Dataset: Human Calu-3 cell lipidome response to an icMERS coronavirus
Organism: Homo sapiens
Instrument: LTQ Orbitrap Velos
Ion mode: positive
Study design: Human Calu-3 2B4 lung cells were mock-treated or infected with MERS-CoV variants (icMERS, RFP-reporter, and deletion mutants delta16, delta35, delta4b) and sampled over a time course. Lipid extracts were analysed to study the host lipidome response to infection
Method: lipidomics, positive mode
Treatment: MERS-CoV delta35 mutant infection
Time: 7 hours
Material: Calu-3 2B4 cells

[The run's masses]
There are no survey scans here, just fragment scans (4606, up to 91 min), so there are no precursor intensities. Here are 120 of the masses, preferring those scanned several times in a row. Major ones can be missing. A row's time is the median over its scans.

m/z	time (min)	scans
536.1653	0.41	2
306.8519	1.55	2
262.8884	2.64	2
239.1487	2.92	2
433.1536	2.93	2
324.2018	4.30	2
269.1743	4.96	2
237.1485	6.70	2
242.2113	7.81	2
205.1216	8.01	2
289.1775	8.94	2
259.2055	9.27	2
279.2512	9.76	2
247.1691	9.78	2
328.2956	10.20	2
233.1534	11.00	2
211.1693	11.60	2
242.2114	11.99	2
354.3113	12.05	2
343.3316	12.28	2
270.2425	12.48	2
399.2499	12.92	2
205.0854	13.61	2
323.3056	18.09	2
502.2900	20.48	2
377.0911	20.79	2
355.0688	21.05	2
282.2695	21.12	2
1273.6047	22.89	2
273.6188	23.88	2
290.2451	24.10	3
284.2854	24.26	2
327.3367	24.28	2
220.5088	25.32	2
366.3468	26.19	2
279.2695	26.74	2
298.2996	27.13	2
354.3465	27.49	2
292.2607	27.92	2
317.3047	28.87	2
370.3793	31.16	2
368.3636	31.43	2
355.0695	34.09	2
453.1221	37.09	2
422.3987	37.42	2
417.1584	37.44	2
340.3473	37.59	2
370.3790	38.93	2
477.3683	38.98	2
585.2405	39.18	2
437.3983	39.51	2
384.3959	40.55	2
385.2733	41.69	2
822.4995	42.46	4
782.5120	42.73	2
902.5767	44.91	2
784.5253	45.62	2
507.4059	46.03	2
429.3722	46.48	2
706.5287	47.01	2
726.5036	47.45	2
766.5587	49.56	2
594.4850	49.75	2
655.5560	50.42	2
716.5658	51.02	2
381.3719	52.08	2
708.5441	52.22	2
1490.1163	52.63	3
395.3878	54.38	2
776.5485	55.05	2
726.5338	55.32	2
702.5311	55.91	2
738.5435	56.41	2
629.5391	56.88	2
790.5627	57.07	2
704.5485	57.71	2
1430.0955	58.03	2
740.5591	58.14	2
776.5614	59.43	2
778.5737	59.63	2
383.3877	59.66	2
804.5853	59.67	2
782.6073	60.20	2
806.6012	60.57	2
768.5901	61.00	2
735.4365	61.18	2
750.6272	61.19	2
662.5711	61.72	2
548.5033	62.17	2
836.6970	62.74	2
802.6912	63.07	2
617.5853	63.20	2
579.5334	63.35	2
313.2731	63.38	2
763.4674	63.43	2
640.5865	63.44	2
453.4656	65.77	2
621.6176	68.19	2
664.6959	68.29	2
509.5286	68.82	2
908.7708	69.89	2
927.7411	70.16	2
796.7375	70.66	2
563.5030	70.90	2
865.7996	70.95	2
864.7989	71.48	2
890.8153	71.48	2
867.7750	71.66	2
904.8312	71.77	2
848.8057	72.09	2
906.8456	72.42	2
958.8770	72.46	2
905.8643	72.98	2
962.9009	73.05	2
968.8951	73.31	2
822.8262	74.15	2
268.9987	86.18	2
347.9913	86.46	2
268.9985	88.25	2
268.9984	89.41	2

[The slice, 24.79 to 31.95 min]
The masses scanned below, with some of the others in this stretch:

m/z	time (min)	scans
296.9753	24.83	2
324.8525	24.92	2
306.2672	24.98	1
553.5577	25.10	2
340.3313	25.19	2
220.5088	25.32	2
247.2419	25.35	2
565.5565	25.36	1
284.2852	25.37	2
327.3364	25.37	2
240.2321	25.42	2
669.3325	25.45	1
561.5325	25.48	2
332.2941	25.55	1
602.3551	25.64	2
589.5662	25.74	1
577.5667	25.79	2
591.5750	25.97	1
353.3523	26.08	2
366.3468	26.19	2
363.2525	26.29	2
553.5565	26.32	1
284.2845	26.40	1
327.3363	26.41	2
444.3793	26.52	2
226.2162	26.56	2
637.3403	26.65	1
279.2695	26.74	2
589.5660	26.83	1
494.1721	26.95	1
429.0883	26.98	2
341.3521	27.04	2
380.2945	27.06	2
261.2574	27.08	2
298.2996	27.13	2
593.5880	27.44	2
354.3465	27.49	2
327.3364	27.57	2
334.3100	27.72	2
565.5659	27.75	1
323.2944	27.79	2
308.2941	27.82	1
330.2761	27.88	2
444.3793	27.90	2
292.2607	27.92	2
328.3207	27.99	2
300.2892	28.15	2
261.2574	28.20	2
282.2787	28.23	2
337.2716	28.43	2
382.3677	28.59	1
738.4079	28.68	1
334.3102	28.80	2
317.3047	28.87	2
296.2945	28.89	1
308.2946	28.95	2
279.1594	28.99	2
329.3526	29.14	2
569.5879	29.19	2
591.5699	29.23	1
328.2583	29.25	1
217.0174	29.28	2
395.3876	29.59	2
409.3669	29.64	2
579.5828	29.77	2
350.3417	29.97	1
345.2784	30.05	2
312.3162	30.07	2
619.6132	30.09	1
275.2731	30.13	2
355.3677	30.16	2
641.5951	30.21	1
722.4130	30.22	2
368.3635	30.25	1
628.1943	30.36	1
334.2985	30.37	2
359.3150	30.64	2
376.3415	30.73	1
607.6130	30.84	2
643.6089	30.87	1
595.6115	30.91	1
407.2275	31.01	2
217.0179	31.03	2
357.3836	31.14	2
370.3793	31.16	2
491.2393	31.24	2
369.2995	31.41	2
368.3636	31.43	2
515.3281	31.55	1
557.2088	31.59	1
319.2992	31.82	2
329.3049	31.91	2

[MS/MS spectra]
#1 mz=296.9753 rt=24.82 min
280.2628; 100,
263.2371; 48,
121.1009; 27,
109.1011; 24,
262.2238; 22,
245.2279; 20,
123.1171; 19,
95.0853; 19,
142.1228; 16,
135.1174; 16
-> Low-mass fragments fit 95.0853 C7H11+. No formula scored well. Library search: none.

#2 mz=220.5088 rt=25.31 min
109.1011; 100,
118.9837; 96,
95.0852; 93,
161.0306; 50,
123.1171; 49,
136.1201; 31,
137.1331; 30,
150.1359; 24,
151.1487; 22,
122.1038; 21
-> No formula scored well. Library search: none.

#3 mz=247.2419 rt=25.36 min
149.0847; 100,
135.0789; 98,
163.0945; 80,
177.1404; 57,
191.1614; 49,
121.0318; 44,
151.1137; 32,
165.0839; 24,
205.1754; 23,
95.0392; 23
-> The ion is C18H31+. A better scan would help confirm this. Much of the strong signal is not assigned to this ion.

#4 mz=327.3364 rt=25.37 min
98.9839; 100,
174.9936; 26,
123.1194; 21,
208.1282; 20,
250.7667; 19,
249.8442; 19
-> Tentative composition C20H43N2O+. A better scan would help confirm this.

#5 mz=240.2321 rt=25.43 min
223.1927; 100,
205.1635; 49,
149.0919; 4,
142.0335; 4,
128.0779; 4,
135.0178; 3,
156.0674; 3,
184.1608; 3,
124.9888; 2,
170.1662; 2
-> Tentative composition C15H30NO+.

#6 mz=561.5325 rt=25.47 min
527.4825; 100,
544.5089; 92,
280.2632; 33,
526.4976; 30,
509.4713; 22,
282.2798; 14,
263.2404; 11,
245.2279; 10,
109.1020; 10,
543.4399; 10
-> Precursor loses H2O + NH3 to 526.4976. Tentative composition C34H70N2NaO2+. This ion alone may not settle the call.

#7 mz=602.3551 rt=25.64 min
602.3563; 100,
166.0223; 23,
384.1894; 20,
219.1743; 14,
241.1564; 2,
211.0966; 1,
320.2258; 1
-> Likely Cn1c(=O)n(Cc2cc(C(C)(C)C)c(O)c(C(C)(C)C)c2)c(=O)n(Cc2cc(C(C)(C)C)c(O)c(C(C)(C)C)c2)c1=O (C34H49N3O5, [M+Na]+). Likely class: Benzene and substituted derivatives.
Candidates for C34H49N3O5 [M+Na]+, with the chance of each: Cn1c(=O)n(Cc2cc(C(C)(C)C)c(O)c(C(C)(C)C)c2)c(=O)n(Cc2cc(C(C)(C)C)c(O)c(C(C)(C)C)c2)c1=O: 77%; none of these: 23%

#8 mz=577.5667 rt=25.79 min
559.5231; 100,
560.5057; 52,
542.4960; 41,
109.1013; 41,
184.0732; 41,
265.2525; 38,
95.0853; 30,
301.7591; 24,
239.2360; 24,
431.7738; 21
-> Low-mass fragments fit 109.1013 C8H13+, 95.0853 C7H11+. No formula scored well. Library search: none.

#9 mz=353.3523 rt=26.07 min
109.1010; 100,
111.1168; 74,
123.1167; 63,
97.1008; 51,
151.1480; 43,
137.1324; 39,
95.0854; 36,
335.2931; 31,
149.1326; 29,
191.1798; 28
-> Tentative composition C22H45N2O+. A better scan would help confirm this.

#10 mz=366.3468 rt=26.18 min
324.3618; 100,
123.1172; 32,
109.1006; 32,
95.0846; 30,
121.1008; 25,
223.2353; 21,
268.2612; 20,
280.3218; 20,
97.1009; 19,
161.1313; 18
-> Low-mass fragments fit 123.1172 C9H15+, 121.1008 C9H13+, 109.1006 C8H13+, 97.1009 C7H13+. No formula scored well. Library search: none.

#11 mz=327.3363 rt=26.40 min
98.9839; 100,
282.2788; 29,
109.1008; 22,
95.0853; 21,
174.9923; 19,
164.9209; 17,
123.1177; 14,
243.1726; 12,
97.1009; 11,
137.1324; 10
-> Precursor loses C2H7N to 282.2788. Tentative composition C20H43N2O+. This ion alone may not settle the call.

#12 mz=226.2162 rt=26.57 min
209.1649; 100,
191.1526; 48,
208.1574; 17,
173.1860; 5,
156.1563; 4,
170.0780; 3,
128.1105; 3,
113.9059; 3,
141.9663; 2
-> The ion is C14H28NO+. A better scan would help confirm this. Much of the strong signal is not assigned to this ion.

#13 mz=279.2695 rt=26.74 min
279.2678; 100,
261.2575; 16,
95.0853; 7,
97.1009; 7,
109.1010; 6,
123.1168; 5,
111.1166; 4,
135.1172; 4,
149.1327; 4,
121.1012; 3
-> Peaks explained: 261.2575 C19H33+, 123.1168 C9H15+, 111.1166 C8H15+, 109.1010 C8H13+, 97.1009 C7H13+, 95.0853 C7H11+. Tentatively the lipid FA 19:1 (C19H36O2, [M+H-H2O]+).

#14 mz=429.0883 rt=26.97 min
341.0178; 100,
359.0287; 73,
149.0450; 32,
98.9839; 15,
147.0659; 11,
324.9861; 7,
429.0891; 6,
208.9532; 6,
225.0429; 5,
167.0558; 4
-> Likely siloxane background ion.

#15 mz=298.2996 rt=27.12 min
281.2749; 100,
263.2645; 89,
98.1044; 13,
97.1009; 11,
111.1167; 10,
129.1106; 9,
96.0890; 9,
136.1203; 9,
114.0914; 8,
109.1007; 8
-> Low-mass fragments fit 97.1009 C7H13+. No formula scored well. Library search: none.

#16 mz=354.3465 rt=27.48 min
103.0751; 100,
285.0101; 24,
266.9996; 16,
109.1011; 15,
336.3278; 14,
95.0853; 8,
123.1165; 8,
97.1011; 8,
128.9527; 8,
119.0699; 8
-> Low-mass fragments fit 123.1165 C9H15+, 109.1011 C8H13+, 103.0751 C5H11O2+, 97.1011 C7H13+, 95.0853 C7H11+. No formula scored well. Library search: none.

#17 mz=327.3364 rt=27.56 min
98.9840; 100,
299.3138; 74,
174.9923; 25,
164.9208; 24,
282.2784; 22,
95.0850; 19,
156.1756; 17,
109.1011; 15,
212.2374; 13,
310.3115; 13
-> Precursor loses C2H7N to 282.2784. Tentative composition C20H43N2O+. This ion alone may not settle the call.

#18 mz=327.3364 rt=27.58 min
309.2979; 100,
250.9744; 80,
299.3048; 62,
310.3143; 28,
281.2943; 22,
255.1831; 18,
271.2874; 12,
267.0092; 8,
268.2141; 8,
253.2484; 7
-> Precursor loses C2H4 to 299.3048, C2H6O to 281.2943. Assigned product ions: 299.3048 C18H39N2O+, 281.2943 C18H37N2+. Tentative composition C20H43N2O+. Much of the strong signal is not assigned to this ion.

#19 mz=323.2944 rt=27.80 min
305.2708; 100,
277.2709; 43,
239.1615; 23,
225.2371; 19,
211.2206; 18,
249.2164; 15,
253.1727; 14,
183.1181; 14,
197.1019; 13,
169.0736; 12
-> The ion is C21H39O2+. A better scan would help confirm this. Much of the strong signal is not assigned to this ion.

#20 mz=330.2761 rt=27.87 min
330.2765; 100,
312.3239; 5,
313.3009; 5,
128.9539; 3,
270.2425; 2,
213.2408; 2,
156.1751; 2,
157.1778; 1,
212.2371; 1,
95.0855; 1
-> The ion is C20H37NNaO+. This ion alone may not settle the call.

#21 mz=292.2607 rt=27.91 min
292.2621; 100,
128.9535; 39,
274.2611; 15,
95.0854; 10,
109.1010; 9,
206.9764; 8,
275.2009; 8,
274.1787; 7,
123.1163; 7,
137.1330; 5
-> No formula scored well. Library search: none.

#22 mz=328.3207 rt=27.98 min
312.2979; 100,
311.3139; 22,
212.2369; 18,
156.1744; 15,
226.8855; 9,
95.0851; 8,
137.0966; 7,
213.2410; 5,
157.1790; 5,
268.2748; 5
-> Tentative composition C20H42NO2+.

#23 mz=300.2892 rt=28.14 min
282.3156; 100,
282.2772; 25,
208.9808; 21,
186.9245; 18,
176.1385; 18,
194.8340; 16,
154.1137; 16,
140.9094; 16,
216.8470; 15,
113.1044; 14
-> The ion is C18H38NO2+.

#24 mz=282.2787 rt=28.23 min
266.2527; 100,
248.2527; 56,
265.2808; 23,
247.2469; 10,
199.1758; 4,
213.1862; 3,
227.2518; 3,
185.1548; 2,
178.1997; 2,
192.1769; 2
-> Tentative composition C18H36NO+. A better scan would help confirm this. Much of the strong signal is not assigned to this ion.

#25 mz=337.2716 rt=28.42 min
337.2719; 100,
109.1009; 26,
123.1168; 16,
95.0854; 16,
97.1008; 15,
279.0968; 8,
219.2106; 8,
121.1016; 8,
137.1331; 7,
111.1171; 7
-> Low-mass fragments fit 123.1168 C9H15+, 121.1016 C9H13+, 109.1009 C8H13+, 97.1008 C7H13+, 95.0854 C7H11+. No formula scored well. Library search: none.

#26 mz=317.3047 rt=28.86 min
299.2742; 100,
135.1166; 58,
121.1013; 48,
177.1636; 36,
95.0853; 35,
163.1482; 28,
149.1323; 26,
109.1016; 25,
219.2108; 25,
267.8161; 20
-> The ion is C19H41O3+.

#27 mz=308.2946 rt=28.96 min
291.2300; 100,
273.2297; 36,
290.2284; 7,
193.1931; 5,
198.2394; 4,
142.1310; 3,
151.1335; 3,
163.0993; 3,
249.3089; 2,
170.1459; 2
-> The ion is C20H38NO+. A better scan would help confirm this. Much of the strong signal is not assigned to this ion.

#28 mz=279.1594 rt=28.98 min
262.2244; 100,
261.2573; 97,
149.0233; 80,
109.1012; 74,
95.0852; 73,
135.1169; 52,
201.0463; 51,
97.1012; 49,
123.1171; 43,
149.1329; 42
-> Likely formula C16H22O4 ([M+H]+, ion C16H23O4+). Likely class: Benzene and substituted derivatives.

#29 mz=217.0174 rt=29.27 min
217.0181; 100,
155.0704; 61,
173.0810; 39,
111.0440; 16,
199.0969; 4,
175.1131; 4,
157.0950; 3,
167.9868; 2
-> Low-mass fragments fit 111.0440 C6H7O2+. No formula scored well. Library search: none.

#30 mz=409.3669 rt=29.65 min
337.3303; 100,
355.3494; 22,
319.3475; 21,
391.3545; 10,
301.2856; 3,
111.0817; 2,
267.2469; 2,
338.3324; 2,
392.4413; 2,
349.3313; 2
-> The ion is C26H49O3+. A better scan would help confirm this. Much of the strong signal is not assigned to this ion.

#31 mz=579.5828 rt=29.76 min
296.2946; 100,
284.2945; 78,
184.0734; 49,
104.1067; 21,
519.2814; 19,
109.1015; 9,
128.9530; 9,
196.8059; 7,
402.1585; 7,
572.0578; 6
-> Low-mass fragments fit 109.1015 C8H13+, 104.1067 C5H14NO+. Commonly read as 104.1067 (choline), though other structures fit. No formula scored well. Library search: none.

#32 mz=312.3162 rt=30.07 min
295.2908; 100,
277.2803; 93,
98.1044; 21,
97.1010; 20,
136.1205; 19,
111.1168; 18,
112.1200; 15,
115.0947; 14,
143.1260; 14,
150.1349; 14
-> Precursor loses NH3 to 295.2908, H2O + NH3 to 277.2803. Low-mass fragments fit 111.1168 C8H15+, 97.1010 C7H13+. No formula scored well. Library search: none.

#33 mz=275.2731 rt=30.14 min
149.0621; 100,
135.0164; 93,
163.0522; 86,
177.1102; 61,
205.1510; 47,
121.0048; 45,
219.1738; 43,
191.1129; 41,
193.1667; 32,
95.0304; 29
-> The ion is C20H35+. A better scan would help confirm this. Much of the strong signal is not assigned to this ion.

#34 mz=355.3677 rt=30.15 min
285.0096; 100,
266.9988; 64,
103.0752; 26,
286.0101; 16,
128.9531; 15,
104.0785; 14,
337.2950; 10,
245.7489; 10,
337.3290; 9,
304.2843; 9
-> Likely siloxane background ion.

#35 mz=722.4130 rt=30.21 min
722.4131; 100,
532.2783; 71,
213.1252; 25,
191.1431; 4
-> Tentatively Antioxidant TH-1790, Cc1cc(C(C)(C)C)c(O)c(C)c1Cn1c(=O)n(Cc2c(C)cc(C(C)(C)C)c(O)c2C)c(=O)n(Cc2c(C)cc(C(C)(C)C)c(O)c2C)c1=O (C42H57N3O6, [M+Na]+). Likely class: Benzene and substituted derivatives.
Candidates for C42H57N3O6 [M+Na]+, with the chance of each: Antioxidant TH-1790, Cc1cc(C(C)(C)C)c(O)c(C)c1Cn1c(=O)n(Cc2c(C)cc(C(C)(C)C)c(O)c2C)c(=O)n(Cc2c(C)cc(C(C)(C)C)c(O)c2C)c1=O: 57%; CCc1cc(Cn2c(=O)n(Cc3cc(CC)c(O)c(C(C)(C)C)c3)c(=O)n(Cc3cc(CC)c(O)c(C(C)(C)C)c3)c2=O)cc(C(C)(C)C)c1O: 4%; CC(C)c1cc(Cn2c(=O)n(Cc3cc(C(C)C)c(O)c(C(C)C)c3)c(=O)n(Cc3cc(C(C)C)c(O)c(C(C)C)c3)c2=O)cc(C(C)C)c1O: 4%; none of these: 35%

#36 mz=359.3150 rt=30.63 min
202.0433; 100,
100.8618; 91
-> Tentative composition C21H43O4+. A better scan would help confirm this.

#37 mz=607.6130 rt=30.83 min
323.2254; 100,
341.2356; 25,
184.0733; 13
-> Tentative formulas, best first: C39H79N2O2+ 0.30. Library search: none.

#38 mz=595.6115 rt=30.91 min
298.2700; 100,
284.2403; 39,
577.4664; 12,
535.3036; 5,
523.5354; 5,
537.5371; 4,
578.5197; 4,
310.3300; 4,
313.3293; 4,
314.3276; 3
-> Tentative composition C38H79N2O2+. A better scan would help confirm this. Much of the strong signal is not assigned to this ion.

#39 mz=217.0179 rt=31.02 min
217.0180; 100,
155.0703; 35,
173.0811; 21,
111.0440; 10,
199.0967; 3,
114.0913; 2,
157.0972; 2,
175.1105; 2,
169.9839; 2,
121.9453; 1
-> Low-mass fragments fit 111.0440 C6H7O2+. No formula scored well. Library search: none.

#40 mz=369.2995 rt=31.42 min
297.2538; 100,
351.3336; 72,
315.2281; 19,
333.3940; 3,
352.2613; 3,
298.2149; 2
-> Tentative composition C22H41O4+. A better scan would help confirm this. Much of the strong signal is not assigned to this ion.

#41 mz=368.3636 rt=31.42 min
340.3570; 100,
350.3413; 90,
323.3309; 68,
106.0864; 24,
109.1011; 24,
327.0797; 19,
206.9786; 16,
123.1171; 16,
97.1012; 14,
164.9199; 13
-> Low-mass fragments fit 123.1171 C9H15+, 109.1011 C8H13+, 106.0864 C4H12NO2+, 97.1012 C7H13+. No formula scored well. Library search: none.

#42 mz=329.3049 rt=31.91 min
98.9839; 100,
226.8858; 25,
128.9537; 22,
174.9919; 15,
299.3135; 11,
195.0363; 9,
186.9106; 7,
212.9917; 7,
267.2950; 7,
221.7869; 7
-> The ion is C20H41O3+. A better scan would help confirm this.

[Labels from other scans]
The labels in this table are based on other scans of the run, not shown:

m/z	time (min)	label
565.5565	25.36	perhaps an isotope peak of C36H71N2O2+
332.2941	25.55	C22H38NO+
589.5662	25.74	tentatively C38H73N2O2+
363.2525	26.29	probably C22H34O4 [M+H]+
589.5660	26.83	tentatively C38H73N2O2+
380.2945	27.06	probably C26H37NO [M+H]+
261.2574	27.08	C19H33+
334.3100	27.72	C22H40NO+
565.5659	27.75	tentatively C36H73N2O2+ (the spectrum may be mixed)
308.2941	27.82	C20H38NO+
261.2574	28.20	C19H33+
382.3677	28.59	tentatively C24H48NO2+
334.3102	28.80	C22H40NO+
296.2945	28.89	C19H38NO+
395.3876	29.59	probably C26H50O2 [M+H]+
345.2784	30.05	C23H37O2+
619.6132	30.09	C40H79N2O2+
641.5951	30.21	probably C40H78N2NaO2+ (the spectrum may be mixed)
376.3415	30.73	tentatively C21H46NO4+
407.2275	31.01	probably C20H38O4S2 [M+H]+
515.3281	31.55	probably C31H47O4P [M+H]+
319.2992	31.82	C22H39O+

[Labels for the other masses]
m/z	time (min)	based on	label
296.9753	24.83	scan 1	unlabelled
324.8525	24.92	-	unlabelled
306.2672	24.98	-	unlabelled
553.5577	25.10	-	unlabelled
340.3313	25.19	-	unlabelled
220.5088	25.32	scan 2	unlabelled
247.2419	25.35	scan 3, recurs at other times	probably C18H31+ (the spectrum may be mixed) (perhaps background, or a peak's tail)
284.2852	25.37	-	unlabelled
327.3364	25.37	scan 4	tentatively C20H43N2O+
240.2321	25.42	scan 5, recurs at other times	tentatively C15H30NO+ (perhaps background, or a peak's tail)
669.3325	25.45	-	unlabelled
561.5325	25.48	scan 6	tentatively C34H70N2NaO2+
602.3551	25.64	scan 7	likely Cn1c(=O)n(Cc2cc(C(C)(C)C)c(O)c(C(C)(C)C)c2)c(=O)n(Cc2cc(C(C)(C)C)c(O)c(C(C)(C)C)c2)c1=O, C34H49N3O5 [M+Na]+, usually a lab contaminant
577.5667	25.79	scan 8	unlabelled
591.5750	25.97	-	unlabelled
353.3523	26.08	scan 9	tentatively C22H45N2O+
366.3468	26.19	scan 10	unlabelled
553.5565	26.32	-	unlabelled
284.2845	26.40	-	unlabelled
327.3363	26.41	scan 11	tentatively C20H43N2O+
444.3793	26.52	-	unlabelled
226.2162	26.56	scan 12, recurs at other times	probably C14H28NO+ (the spectrum may be mixed) (perhaps background, or a peak's tail)
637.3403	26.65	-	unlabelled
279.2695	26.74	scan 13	tentatively FA 19:1, C19H36O2 [M+H-H2O]+
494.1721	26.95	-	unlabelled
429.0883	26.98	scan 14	probably a siloxane background ion
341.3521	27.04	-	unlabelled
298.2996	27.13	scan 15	unlabelled
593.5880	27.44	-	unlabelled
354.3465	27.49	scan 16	unlabelled
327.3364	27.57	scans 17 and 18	tentatively C20H43N2O+
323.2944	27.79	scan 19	probably C21H39O2+ (the spectrum may be mixed)
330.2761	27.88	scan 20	probably C20H37NNaO+
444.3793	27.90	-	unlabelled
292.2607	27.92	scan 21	unlabelled
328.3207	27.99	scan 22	tentatively C20H42NO2+
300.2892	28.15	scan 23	probably C18H38NO2+
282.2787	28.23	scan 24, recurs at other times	tentatively C18H36NO+ (the spectrum may be mixed) (perhaps background, or a peak's tail)
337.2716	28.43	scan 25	unlabelled
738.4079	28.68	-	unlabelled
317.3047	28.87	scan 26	C19H41O3+
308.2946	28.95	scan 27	probably C20H38NO+ (the spectrum may be mixed)
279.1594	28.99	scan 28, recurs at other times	probably C16H22O4 [M+H]+ (perhaps background, or a peak's tail)
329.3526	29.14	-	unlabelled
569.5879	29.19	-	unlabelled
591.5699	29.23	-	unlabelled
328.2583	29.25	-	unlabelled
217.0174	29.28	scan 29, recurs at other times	unlabelled (perhaps background, or a peak's tail)
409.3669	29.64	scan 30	probably C26H49O3+ (the spectrum may be mixed)
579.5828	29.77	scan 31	unlabelled
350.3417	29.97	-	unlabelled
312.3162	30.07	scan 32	unlabelled
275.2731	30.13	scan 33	probably C20H35+ (the spectrum may be mixed)
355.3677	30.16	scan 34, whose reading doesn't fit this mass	unlabelled
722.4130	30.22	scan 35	tentatively Antioxidant TH-1790, C42H57N3O6 [M+Na]+, usually a lab contaminant
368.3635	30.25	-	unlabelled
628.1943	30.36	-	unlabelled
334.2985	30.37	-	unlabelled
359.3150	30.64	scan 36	tentatively C21H43O4+
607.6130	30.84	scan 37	unlabelled
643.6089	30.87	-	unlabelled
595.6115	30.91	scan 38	tentatively C38H79N2O2+ (the spectrum may be mixed)
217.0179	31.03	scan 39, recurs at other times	unlabelled (perhaps background, or a peak's tail)
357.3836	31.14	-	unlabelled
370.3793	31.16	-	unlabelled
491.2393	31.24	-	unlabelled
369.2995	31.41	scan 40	tentatively C22H41O4+ (the spectrum may be mixed)
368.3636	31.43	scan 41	unlabelled
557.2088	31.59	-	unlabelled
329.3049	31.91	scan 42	probably C20H41O3+